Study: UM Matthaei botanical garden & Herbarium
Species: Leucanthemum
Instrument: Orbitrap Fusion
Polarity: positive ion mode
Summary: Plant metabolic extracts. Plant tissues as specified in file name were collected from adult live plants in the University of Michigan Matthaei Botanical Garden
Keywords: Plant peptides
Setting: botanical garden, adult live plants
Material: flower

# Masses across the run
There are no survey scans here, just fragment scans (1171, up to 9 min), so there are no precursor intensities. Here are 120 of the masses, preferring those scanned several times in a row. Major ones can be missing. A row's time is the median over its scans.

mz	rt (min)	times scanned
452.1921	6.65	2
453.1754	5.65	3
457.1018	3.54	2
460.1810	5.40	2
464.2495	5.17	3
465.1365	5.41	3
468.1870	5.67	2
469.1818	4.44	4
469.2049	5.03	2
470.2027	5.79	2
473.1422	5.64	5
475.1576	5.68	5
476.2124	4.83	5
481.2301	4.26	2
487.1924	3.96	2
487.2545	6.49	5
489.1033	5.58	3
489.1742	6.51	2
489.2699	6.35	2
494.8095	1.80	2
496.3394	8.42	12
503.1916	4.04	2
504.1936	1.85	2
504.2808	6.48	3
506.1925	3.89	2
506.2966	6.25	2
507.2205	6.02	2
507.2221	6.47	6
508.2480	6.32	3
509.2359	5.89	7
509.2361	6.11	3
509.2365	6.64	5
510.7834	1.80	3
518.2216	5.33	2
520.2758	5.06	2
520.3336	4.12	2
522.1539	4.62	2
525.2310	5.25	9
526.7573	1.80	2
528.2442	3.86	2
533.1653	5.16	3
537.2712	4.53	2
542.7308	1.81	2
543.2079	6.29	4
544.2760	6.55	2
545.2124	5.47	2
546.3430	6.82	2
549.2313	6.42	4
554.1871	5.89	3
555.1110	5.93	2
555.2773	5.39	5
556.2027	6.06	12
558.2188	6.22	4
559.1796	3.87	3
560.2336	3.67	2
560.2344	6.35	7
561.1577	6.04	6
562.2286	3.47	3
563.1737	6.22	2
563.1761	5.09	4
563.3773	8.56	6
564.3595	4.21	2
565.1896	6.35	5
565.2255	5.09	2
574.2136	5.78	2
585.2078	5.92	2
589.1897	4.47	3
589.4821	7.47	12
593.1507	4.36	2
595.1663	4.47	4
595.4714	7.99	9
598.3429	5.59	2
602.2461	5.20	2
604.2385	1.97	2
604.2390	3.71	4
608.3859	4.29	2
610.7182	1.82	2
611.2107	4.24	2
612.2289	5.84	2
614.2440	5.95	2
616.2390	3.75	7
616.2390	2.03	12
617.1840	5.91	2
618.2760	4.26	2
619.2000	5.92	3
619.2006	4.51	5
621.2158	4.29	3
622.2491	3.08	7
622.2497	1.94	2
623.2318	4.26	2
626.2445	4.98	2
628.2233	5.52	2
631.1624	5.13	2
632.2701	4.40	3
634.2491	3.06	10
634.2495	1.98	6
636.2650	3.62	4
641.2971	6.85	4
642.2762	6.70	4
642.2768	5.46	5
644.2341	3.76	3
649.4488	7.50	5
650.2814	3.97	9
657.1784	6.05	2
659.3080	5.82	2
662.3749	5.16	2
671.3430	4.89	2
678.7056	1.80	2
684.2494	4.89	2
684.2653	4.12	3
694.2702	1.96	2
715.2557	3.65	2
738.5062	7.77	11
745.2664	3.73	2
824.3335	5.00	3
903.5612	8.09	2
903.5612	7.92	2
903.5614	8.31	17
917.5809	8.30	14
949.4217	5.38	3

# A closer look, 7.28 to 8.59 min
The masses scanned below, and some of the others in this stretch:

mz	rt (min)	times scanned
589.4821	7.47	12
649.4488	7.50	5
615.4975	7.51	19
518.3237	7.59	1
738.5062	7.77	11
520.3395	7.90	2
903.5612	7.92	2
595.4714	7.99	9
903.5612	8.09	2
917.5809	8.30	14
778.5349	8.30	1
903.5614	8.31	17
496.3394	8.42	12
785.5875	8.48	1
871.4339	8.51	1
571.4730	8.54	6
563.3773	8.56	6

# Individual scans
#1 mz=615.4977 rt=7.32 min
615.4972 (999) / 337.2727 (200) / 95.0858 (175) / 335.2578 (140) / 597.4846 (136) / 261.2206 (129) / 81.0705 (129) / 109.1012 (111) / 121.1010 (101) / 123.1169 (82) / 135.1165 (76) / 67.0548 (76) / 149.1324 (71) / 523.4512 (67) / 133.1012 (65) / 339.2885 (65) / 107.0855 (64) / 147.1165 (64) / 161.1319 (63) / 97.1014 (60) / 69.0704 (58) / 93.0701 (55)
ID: C39H67O5+; most likely C39H66O5 as [M+H]+. No structure assigned. Estimated probability 0.96. Likely class: Glycerolipids.
Peak formulas, by exact mass:
  615.4972 C39H67O5+ (precursor)
  597.4846 C39H65O4+ (loss of H2O)
  523.4512 C36H59O2+ (loss of C3H8O3)
  339.2885 C21H39O3+
  337.2727 C21H37O3+
  335.2578 C21H35O3+
  261.2206 C18H29O+
  161.1319 C12H17+
  149.1324 C11H17+
  147.1165 C11H15+
  135.1165 C10H15+
  133.1012 C10H13+
  123.1169 C9H15+
  121.1010 C9H13+
  109.1012 C8H13+
  107.0855 C8H11+
  97.1014 C7H13+
  95.0858 C7H11+
  93.0701 C7H9+
  81.0705 C6H9+
  69.0704 C5H9+
  67.0548 C5H7+

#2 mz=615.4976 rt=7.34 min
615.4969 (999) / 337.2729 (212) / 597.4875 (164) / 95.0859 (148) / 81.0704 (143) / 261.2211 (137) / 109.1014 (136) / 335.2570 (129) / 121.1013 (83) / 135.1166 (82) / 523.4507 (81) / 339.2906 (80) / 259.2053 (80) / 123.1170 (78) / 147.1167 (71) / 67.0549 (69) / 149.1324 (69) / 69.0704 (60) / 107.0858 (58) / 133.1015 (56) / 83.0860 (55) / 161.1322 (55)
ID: C39H67O5+; most likely C39H66O5 as [M+H]+. No structure assigned. Estimated probability 0.96. Likely class: Glycerolipids.
Peak formulas, by exact mass:
  615.4969 C39H67O5+ (precursor)
  597.4875 C39H65O4+ (loss of H2O)
  523.4507 C36H59O2+ (loss of C3H8O3)
  339.2906 C21H39O3+
  337.2729 C21H37O3+
  335.2570 C21H35O3+
  261.2211 C18H29O+
  259.2053 C18H27O+
  161.1322 C12H17+
  149.1324 C11H17+
  147.1167 C11H15+
  135.1166 C10H15+
  133.1015 C10H13+
  123.1170 C9H15+
  121.1013 C9H13+
  109.1014 C8H13+
  107.0858 C8H11+
  95.0859 C7H11+
  83.0860 C6H11+
  81.0704 C6H9+
  69.0704 C5H9+
  67.0549 C5H7+

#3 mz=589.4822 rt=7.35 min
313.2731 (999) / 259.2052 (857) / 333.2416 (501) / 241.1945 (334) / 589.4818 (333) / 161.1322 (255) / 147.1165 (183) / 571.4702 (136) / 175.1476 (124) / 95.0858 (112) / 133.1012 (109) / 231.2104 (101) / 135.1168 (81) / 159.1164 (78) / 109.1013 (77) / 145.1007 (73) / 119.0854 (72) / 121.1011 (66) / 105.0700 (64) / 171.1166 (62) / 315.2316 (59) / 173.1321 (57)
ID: C37H65O5+; most likely C37H64O5 as [M+H]+. No structure assigned. Estimated probability 0.91. Likely class: Glycerolipids.
Peak formulas, by exact mass:
  589.4818 C37H65O5+ (precursor)
  571.4702 C37H63O4+ (loss of H2O)
  333.2416 C21H33O3+
  315.2316 C21H31O2+
  313.2731 C19H37O3+
  259.2052 C18H27O+
  241.1945 C18H25+
  231.2104 C17H27+
  175.1476 C13H19+
  173.1321 C13H17+
  171.1166 C13H15+
  161.1322 C12H17+
  159.1164 C12H15+
  147.1165 C11H15+
  145.1007 C11H13+
  135.1168 C10H15+
  133.1012 C10H13+
  121.1011 C9H13+
  119.0854 C9H11+
  109.1013 C8H13+
  105.0700 C8H9+
  95.0858 C7H11+

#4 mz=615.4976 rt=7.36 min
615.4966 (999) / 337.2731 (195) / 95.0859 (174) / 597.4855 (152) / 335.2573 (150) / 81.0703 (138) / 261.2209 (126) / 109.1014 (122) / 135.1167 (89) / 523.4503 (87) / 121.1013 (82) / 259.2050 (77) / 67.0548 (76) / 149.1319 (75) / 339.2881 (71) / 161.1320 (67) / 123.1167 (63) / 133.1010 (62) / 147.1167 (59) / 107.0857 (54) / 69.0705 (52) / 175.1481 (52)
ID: C39H67O5+; most likely C39H66O5 as [M+H]+. No structure assigned. Estimated probability 0.96. Likely class: Glycerolipids.
Peak formulas, by exact mass:
  615.4966 C39H67O5+ (precursor)
  597.4855 C39H65O4+ (loss of H2O)
  523.4503 C36H59O2+ (loss of C3H8O3)
  339.2881 C21H39O3+
  337.2731 C21H37O3+
  335.2573 C21H35O3+
  261.2209 C18H29O+
  259.2050 C18H27O+
  175.1481 C13H19+
  161.1320 C12H17+
  149.1319 C11H17+
  147.1167 C11H15+
  135.1167 C10H15+
  133.1010 C10H13+
  123.1167 C9H15+
  121.1013 C9H13+
  109.1014 C8H13+
  107.0857 C8H11+
  95.0859 C7H11+
  81.0703 C6H9+
  69.0705 C5H9+
  67.0548 C5H7+

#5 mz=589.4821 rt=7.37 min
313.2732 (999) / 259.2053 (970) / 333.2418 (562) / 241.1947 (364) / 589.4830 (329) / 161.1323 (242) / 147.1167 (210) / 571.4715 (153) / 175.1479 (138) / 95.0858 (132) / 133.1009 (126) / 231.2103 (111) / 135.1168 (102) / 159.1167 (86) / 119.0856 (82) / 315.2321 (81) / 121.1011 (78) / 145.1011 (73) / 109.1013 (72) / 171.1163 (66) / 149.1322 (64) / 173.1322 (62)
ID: C37H65O5+; most likely C37H64O5 as [M+H]+. No structure assigned. Estimated probability 0.91. Likely class: Glycerolipids.
Peak formulas, by exact mass:
  589.4830 C37H65O5+ (precursor)
  571.4715 C37H63O4+ (loss of H2O)
  333.2418 C21H33O3+
  315.2321 C21H31O2+
  313.2732 C19H37O3+
  259.2053 C18H27O+
  241.1947 C18H25+
  231.2103 C17H27+
  175.1479 C13H19+
  173.1322 C13H17+
  171.1163 C13H15+
  161.1323 C12H17+
  159.1167 C12H15+
  149.1322 C11H17+
  147.1167 C11H15+
  145.1011 C11H13+
  135.1168 C10H15+
  133.1009 C10H13+
  121.1011 C9H13+
  119.0856 C9H11+
  109.1013 C8H13+
  95.0858 C7H11+

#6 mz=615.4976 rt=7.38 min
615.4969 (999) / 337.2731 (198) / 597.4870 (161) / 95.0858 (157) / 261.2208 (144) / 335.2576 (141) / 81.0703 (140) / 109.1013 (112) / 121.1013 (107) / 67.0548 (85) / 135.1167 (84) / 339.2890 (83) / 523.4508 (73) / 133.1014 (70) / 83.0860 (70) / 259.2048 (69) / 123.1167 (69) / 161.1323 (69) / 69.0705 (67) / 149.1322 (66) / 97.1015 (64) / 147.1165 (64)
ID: C39H67O5+; most likely C39H66O5 as [M+H]+. No structure assigned. Estimated probability 0.96. Likely class: Glycerolipids.
Peak formulas, by exact mass:
  615.4969 C39H67O5+ (precursor)
  597.4870 C39H65O4+ (loss of H2O)
  523.4508 C36H59O2+ (loss of C3H8O3)
  339.2890 C21H39O3+
  337.2731 C21H37O3+
  335.2576 C21H35O3+
  261.2208 C18H29O+
  259.2048 C18H27O+
  161.1323 C12H17+
  149.1322 C11H17+
  147.1165 C11H15+
  135.1167 C10H15+
  133.1014 C10H13+
  123.1167 C9H15+
  121.1013 C9H13+
  109.1013 C8H13+
  97.1015 C7H13+
  95.0858 C7H11+
  83.0860 C6H11+
  81.0703 C6H9+
  69.0705 C5H9+
  67.0548 C5H7+

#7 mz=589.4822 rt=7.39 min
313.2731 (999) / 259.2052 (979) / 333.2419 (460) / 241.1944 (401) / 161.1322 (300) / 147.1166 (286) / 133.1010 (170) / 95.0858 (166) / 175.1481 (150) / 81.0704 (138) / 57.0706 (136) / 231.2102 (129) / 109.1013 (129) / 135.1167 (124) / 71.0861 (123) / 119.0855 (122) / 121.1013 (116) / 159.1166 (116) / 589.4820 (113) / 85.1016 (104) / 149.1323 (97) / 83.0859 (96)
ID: C37H65O5+; most likely C37H64O5 as [M+H]+. No structure assigned. Estimated probability 0.92. Likely class: Glycerolipids.
Peak formulas, by exact mass:
  589.4820 C37H65O5+ (precursor)
  333.2419 C21H33O3+
  313.2731 C19H37O3+
  259.2052 C18H27O+
  241.1944 C18H25+
  231.2102 C17H27+
  175.1481 C13H19+
  161.1322 C12H17+
  159.1166 C12H15+
  149.1323 C11H17+
  147.1166 C11H15+
  135.1167 C10H15+
  133.1010 C10H13+
  121.1013 C9H13+
  119.0855 C9H11+
  109.1013 C8H13+
  95.0858 C7H11+
  85.1016 C6H13+
  83.0859 C6H11+
  81.0704 C6H9+
  71.0861 C5H11+
  57.0706 C4H9+

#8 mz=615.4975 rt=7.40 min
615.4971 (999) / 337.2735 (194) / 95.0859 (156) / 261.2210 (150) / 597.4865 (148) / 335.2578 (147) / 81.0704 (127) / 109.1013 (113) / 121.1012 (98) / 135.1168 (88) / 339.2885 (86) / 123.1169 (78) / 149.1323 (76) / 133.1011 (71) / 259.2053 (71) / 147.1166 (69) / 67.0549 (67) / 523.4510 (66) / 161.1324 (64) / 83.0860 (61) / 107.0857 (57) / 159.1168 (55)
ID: C39H67O5+; most likely C39H66O5 as [M+H]+. No structure assigned. Estimated probability 0.96. Likely class: Glycerolipids.
Peak formulas, by exact mass:
  615.4971 C39H67O5+ (precursor)
  597.4865 C39H65O4+ (loss of H2O)
  523.4510 C36H59O2+ (loss of C3H8O3)
  339.2885 C21H39O3+
  337.2735 C21H37O3+
  335.2578 C21H35O3+
  261.2210 C18H29O+
  259.2053 C18H27O+
  161.1324 C12H17+
  159.1168 C12H15+
  149.1323 C11H17+
  147.1166 C11H15+
  135.1168 C10H15+
  133.1011 C10H13+
  123.1169 C9H15+
  121.1012 C9H13+
  109.1013 C8H13+
  107.0857 C8H11+
  95.0859 C7H11+
  83.0860 C6H11+
  81.0704 C6H9+
  67.0549 C5H7+

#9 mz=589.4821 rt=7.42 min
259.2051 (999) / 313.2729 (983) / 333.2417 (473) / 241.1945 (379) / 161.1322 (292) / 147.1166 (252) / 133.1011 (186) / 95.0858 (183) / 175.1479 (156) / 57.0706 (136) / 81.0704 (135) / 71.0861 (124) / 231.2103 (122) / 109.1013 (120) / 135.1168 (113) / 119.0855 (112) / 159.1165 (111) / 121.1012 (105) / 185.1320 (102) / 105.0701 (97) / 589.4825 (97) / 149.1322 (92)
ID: C37H65O5+; most likely C37H64O5 as [M+H]+. No structure assigned. Estimated probability 0.92. Likely class: Glycerolipids.
Peak formulas, by exact mass:
  589.4825 C37H65O5+ (precursor)
  333.2417 C21H33O3+
  313.2729 C19H37O3+
  259.2051 C18H27O+
  241.1945 C18H25+
  231.2103 C17H27+
  185.1320 C14H17+
  175.1479 C13H19+
  161.1322 C12H17+
  159.1165 C12H15+
  149.1322 C11H17+
  147.1166 C11H15+
  135.1168 C10H15+
  133.1011 C10H13+
  121.1012 C9H13+
  119.0855 C9H11+
  109.1013 C8H13+
  105.0701 C8H9+
  95.0858 C7H11+
  81.0704 C6H9+
  71.0861 C5H11+
  57.0706 C4H9+

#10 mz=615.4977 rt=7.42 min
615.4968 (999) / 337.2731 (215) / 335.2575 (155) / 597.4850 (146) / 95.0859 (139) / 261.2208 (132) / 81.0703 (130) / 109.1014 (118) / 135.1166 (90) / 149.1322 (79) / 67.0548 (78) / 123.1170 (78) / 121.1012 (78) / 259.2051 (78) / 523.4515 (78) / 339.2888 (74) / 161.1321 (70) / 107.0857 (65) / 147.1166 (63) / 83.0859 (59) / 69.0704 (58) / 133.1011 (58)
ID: C39H67O5+; most likely C39H66O5 as [M+H]+. No structure assigned. Estimated probability 0.96. Likely class: Glycerolipids.
Peak formulas, by exact mass:
  615.4968 C39H67O5+ (precursor)
  597.4850 C39H65O4+ (loss of H2O)
  523.4515 C36H59O2+ (loss of C3H8O3)
  339.2888 C21H39O3+
  337.2731 C21H37O3+
  335.2575 C21H35O3+
  261.2208 C18H29O+
  259.2051 C18H27O+
  161.1321 C12H17+
  149.1322 C11H17+
  147.1166 C11H15+
  135.1166 C10H15+
  133.1011 C10H13+
  123.1170 C9H15+
  121.1012 C9H13+
  109.1014 C8H13+
  107.0857 C8H11+
  95.0859 C7H11+
  83.0859 C6H11+
  81.0703 C6H9+
  69.0704 C5H9+
  67.0548 C5H7+

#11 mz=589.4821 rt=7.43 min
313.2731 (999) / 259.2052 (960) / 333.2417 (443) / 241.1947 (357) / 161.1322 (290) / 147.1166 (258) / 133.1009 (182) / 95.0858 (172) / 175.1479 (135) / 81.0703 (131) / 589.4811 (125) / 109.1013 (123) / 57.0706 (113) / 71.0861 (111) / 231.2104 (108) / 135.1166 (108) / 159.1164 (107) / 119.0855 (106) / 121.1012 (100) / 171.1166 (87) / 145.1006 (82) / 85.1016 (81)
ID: C37H65O5+; most likely C37H64O5 as [M+H]+. No structure assigned. Estimated probability 0.92. Likely class: Glycerolipids.
Peak formulas, by exact mass:
  589.4811 C37H65O5+ (precursor)
  333.2417 C21H33O3+
  313.2731 C19H37O3+
  259.2052 C18H27O+
  241.1947 C18H25+
  231.2104 C17H27+
  175.1479 C13H19+
  171.1166 C13H15+
  161.1322 C12H17+
  159.1164 C12H15+
  147.1166 C11H15+
  145.1006 C11H13+
  135.1166 C10H15+
  133.1009 C10H13+
  121.1012 C9H13+
  119.0855 C9H11+
  109.1013 C8H13+
  95.0858 C7H11+
  85.1016 C6H13+
  81.0703 C6H9+
  71.0861 C5H11+
  57.0706 C4H9+

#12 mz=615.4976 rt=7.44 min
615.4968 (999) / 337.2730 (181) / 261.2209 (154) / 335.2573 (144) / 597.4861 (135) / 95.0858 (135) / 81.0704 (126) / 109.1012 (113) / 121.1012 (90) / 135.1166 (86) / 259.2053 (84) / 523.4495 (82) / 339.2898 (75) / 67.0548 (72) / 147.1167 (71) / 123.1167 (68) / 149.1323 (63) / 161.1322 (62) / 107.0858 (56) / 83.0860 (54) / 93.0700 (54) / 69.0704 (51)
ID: Ion formula probably C39H67O5+.
Peak formulas, by exact mass:
  615.4968 C39H67O5+ (precursor)
  597.4861 C39H65O4+ (loss of H2O)
  523.4495 C36H59O2+ (loss of C3H8O3)
  339.2898 C21H39O3+
  337.2730 C21H37O3+
  335.2573 C21H35O3+
  261.2209 C18H29O+
  259.2053 C18H27O+
  161.1322 C12H17+
  149.1323 C11H17+
  147.1167 C11H15+
  135.1166 C10H15+
  123.1167 C9H15+
  121.1012 C9H13+
  109.1012 C8H13+
  107.0858 C8H11+
  95.0858 C7H11+
  93.0700 C7H9+
  83.0860 C6H11+
  81.0704 C6H9+
  69.0704 C5H9+
  67.0548 C5H7+

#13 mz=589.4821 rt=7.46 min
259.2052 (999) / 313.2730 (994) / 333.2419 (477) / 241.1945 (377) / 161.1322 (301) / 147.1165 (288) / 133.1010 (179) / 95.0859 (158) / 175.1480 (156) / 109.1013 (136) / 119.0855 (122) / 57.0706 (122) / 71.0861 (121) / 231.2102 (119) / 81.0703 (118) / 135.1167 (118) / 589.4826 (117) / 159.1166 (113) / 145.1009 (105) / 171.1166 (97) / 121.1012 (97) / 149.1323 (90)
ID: C37H65O5+; most likely C37H64O5 as [M+H]+. No structure assigned. Estimated probability 0.92. Likely class: Glycerolipids.
Peak formulas, by exact mass:
  589.4826 C37H65O5+ (precursor)
  333.2419 C21H33O3+
  313.2730 C19H37O3+
  259.2052 C18H27O+
  241.1945 C18H25+
  231.2102 C17H27+
  175.1480 C13H19+
  171.1166 C13H15+
  161.1322 C12H17+
  159.1166 C12H15+
  149.1323 C11H17+
  147.1165 C11H15+
  145.1009 C11H13+
  135.1167 C10H15+
  133.1010 C10H13+
  121.1012 C9H13+
  119.0855 C9H11+
  109.1013 C8H13+
  95.0859 C7H11+
  81.0703 C6H9+
  71.0861 C5H11+
  57.0706 C4H9+

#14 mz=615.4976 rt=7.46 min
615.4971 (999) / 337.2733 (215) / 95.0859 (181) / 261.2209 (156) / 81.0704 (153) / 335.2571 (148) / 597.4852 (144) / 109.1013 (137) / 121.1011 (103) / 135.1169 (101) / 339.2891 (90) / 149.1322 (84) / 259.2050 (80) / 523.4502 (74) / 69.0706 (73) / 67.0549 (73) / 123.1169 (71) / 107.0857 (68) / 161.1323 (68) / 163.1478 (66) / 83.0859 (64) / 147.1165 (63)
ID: C39H67O5+; most likely C39H66O5 as [M+H]+. No structure assigned. Estimated probability 0.95. Likely class: Glycerolipids.
Peak formulas, by exact mass:
  615.4971 C39H67O5+ (precursor)
  597.4852 C39H65O4+ (loss of H2O)
  523.4502 C36H59O2+ (loss of C3H8O3)
  339.2891 C21H39O3+
  337.2733 C21H37O3+
  335.2571 C21H35O3+
  261.2209 C18H29O+
  259.2050 C18H27O+
  163.1478 C12H19+
  161.1323 C12H17+
  149.1322 C11H17+
  147.1165 C11H15+
  135.1169 C10H15+
  123.1169 C9H15+
  121.1011 C9H13+
  109.1013 C8H13+
  107.0857 C8H11+
  95.0859 C7H11+
  83.0859 C6H11+
  81.0704 C6H9+
  69.0706 C5H9+
  67.0549 C5H7+

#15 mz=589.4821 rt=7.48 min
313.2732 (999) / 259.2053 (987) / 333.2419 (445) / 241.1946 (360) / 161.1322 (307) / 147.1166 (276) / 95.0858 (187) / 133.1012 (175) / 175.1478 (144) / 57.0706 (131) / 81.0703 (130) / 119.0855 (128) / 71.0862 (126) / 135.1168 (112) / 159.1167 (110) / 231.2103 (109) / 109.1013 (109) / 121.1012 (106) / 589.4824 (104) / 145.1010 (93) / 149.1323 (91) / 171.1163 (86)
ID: C37H65O5+; most likely C37H64O5 as [M+H]+. No structure assigned. Estimated probability 0.92. Likely class: Glycerolipids.
Peak formulas, by exact mass:
  589.4824 C37H65O5+ (precursor)
  333.2419 C21H33O3+
  313.2732 C19H37O3+
  259.2053 C18H27O+
  241.1946 C18H25+
  231.2103 C17H27+
  175.1478 C13H19+
  171.1163 C13H15+
  161.1322 C12H17+
  159.1167 C12H15+
  149.1323 C11H17+
  147.1166 C11H15+
  145.1010 C11H13+
  135.1168 C10H15+
  133.1012 C10H13+
  121.1012 C9H13+
  119.0855 C9H11+
  109.1013 C8H13+
  95.0858 C7H11+
  81.0703 C6H9+
  71.0862 C5H11+
  57.0706 C4H9+

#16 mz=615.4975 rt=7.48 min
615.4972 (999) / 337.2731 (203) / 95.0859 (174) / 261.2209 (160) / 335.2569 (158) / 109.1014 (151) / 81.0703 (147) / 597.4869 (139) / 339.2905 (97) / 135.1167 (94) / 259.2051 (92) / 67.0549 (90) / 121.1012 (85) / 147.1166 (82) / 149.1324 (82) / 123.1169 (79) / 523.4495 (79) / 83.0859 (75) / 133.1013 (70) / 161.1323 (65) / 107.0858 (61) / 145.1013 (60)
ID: C39H67O5+; most likely C39H66O5 as [M+H]+. No structure assigned. Estimated probability 0.96. Likely class: Glycerolipids.
Peak formulas, by exact mass:
  615.4972 C39H67O5+ (precursor)
  597.4869 C39H65O4+ (loss of H2O)
  523.4495 C36H59O2+ (loss of C3H8O3)
  339.2905 C21H39O3+
  337.2731 C21H37O3+
  335.2569 C21H35O3+
  261.2209 C18H29O+
  259.2051 C18H27O+
  161.1323 C12H17+
  149.1324 C11H17+
  147.1166 C11H15+
  145.1013 C11H13+
  135.1167 C10H15+
  133.1013 C10H13+
  123.1169 C9H15+
  121.1012 C9H13+
  109.1014 C8H13+
  107.0858 C8H11+
  95.0859 C7H11+
  83.0859 C6H11+
  81.0703 C6H9+
  67.0549 C5H7+

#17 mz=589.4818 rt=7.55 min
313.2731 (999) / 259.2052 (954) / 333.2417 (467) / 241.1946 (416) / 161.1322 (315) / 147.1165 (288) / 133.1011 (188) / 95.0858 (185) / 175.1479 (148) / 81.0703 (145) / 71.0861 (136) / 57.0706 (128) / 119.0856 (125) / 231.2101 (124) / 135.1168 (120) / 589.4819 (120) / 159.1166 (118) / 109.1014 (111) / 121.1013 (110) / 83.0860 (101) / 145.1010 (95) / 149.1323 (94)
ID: C37H65O5+; most likely C37H64O5 as [M+H]+. No structure assigned. Estimated probability 0.92. Likely class: Glycerolipids.
Peak formulas, by exact mass:
  589.4819 C37H65O5+ (precursor)
  333.2417 C21H33O3+
  313.2731 C19H37O3+
  259.2052 C18H27O+
  241.1946 C18H25+
  231.2101 C17H27+
  175.1479 C13H19+
  161.1322 C12H17+
  159.1166 C12H15+
  149.1323 C11H17+
  147.1165 C11H15+
  145.1010 C11H13+
  135.1168 C10H15+
  133.1011 C10H13+
  121.1013 C9H13+
  119.0856 C9H11+
  109.1014 C8H13+
  95.0858 C7H11+
  83.0860 C6H11+
  81.0703 C6H9+
  71.0861 C5H11+
  57.0706 C4H9+

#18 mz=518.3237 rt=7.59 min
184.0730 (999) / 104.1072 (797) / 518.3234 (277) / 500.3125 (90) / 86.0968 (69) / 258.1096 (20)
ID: Lipid: LPC 18:3 (C26H48NO7P, [M+H]+).
Peak formulas, by exact mass:
  518.3234 C26H49NO7P+ (precursor)
  500.3125 C26H47NO6P+ (loss of H2O)
  184.0730 C5H15NO4P+
  104.1072 C5H14NO+
  86.0968 C5H12N+

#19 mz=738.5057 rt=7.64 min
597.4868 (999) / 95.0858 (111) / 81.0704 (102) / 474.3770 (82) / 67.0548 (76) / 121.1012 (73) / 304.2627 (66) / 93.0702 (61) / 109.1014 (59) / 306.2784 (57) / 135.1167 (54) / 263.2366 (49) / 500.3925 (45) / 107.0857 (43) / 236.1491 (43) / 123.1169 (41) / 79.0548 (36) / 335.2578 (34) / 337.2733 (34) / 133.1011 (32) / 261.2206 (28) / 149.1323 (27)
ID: Fragments are those of a phosphatidylethanolamine. Mass fits PE 36:5, C41H72NO8P, as [M+H]+.
Peak formulas, by exact mass:
  306.2784 C20H36NO+
  304.2627 C20H34NO+
  263.2366 C18H31O+
  236.1491 C10H22NO5+
  135.1167 C10H15+
  123.1169 C9H15+
  121.1012 C9H13+
  109.1014 C8H13+
  107.0857 C8H11+
  95.0858 C7H11+
  93.0702 C7H9+
  81.0704 C6H9+
  67.0548 C5H7+

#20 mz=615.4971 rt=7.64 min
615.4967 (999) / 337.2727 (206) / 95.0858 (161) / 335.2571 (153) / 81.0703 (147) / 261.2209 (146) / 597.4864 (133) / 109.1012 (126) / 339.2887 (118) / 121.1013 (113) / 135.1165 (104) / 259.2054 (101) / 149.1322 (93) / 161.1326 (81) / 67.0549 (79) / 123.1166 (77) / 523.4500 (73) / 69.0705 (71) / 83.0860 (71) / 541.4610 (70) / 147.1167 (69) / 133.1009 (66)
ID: C39H67O5+; most likely C39H66O5 as [M+H]+. No structure assigned. Estimated probability 0.96. Likely class: Glycerolipids.
Peak formulas, by exact mass:
  615.4967 C39H67O5+ (precursor)
  597.4864 C39H65O4+ (loss of H2O)
  541.4610 C36H61O3+ (loss of C3H6O2)
  523.4500 C36H59O2+ (loss of C3H8O3)
  339.2887 C21H39O3+
  337.2727 C21H37O3+
  335.2571 C21H35O3+
  261.2209 C18H29O+
  259.2054 C18H27O+
  161.1326 C12H17+
  149.1322 C11H17+
  147.1167 C11H15+
  135.1165 C10H15+
  133.1009 C10H13+
  123.1166 C9H15+
  121.1013 C9H13+
  109.1012 C8H13+
  95.0858 C7H11+
  83.0860 C6H11+
  81.0703 C6H9+
  69.0705 C5H9+
  67.0549 C5H7+

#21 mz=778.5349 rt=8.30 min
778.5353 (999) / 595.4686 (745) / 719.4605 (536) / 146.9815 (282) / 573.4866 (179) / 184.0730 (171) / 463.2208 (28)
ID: Ion formula probably C42H78NNaO8P+. Estimated probability 0.51. Likely class: Glycerophospholipids.
Peak formulas, by exact mass:
  778.5353 C42H78NNaO8P+ (precursor)
  719.4605 C39H69NaO8P+ (loss of C3H9N)
  146.9815 C2H5NaO4P+

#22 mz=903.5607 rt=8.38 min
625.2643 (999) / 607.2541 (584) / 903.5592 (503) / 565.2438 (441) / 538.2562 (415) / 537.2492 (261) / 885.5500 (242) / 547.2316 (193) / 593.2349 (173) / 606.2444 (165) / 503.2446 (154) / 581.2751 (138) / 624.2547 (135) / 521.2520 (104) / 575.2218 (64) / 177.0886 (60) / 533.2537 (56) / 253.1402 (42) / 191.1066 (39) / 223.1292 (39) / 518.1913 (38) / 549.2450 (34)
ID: Tentatively C=Cc1c(C)c2cc3nc(c4c5nc(cc6[nH]c(cc1[nH]2)c(C)c6CC)C(C)=C5C(=O)OC4(O)C(=O)OC)C(CCC(=O)OCC=C(C)CCCC(C)CCCC(C)CCCC(C)C)C3C or a related isomer (C55H74N4O7, [M+H]+). Estimated probability 0.61. Likely class: Tetrapyrroles and derivatives.
Peak formulas, by exact mass:
  903.5592 C55H75N4O7+ (precursor)
  885.5500 C55H73N4O6+ (loss of H2O)
  625.2643 C35H37N4O7+
  624.2547 C35H36N4O7+•
  607.2541 C35H35N4O6+
  606.2444 C35H34N4O6+•
  581.2751 C34H37N4O5+
  575.2218 C35H31N2O6+
  565.2438 C33H33N4O5+
  537.2492 C32H33N4O4+
  253.1402 C9H21N2O6+
  177.0886 C6H13N2O4+

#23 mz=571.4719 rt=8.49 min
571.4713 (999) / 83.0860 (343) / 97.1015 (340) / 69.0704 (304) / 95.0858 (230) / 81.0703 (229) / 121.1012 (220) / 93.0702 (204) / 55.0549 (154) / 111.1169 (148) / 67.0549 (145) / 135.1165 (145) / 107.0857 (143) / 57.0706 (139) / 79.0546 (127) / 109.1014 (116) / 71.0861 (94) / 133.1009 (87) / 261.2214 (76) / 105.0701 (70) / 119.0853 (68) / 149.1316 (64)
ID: Ion formula probably C37H63O4+.
Peak formulas, by exact mass:
  571.4713 C37H63O4+ (precursor)
  261.2214 C18H29O+
  149.1316 C11H17+
  135.1165 C10H15+
  133.1009 C10H13+
  121.1012 C9H13+
  119.0853 C9H11+
  111.1169 C8H15+
  109.1014 C8H13+
  107.0857 C8H11+
  105.0701 C8H9+
  97.1015 C7H13+
  95.0858 C7H11+
  93.0702 C7H9+
  83.0860 C6H11+
  81.0703 C6H9+
  79.0546 C6H7+
  71.0861 C5H11+
  69.0704 C5H9+
  67.0549 C5H7+
  57.0706 C4H9+
  55.0549 C4H7+

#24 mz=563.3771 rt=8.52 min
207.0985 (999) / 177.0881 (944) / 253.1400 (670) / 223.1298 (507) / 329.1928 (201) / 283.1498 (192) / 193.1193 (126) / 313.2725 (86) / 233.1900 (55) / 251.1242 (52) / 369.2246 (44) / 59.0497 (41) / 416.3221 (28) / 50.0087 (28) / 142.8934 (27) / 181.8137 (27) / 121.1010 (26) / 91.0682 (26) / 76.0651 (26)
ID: Formula candidates: C27H56NaO10+ 0.33.

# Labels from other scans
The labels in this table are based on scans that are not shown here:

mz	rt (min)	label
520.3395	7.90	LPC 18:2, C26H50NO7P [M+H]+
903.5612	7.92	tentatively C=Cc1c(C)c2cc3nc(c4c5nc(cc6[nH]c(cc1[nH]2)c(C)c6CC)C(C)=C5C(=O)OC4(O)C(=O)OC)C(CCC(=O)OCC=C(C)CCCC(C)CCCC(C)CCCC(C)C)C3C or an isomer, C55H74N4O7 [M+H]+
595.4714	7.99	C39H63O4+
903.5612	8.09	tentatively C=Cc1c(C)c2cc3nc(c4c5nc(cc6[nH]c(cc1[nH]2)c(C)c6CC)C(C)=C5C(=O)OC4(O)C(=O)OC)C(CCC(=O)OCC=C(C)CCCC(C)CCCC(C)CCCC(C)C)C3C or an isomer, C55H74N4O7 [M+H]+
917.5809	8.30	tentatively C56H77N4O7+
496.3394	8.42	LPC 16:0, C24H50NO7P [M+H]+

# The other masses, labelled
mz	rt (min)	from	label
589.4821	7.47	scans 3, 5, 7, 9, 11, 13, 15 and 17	probably C37H64O5 [M+H]+
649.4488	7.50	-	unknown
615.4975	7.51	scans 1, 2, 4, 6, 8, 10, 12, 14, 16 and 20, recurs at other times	probably C39H66O5 [M+H]+ (perhaps background, or a peak's tail)
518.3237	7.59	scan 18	LPC 18:3, C26H48NO7P [M+H]+
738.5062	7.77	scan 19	PE 36:5, C41H72NO8P [M+H]+
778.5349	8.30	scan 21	tentatively C42H78NNaO8P+
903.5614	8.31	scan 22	tentatively C=Cc1c(C)c2cc3nc(c4c5nc(cc6[nH]c(cc1[nH]2)c(C)c6CC)C(C)=C5C(=O)OC4(O)C(=O)OC)C(CCC(=O)OCC=C(C)CCCC(C)CCCC(C)CCCC(C)C)C3C or an isomer, C55H74N4O7 [M+H]+
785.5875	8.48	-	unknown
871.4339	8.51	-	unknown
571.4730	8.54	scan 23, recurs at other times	tentatively C37H63O4+ (perhaps background, or a peak's tail)
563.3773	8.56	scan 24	unknown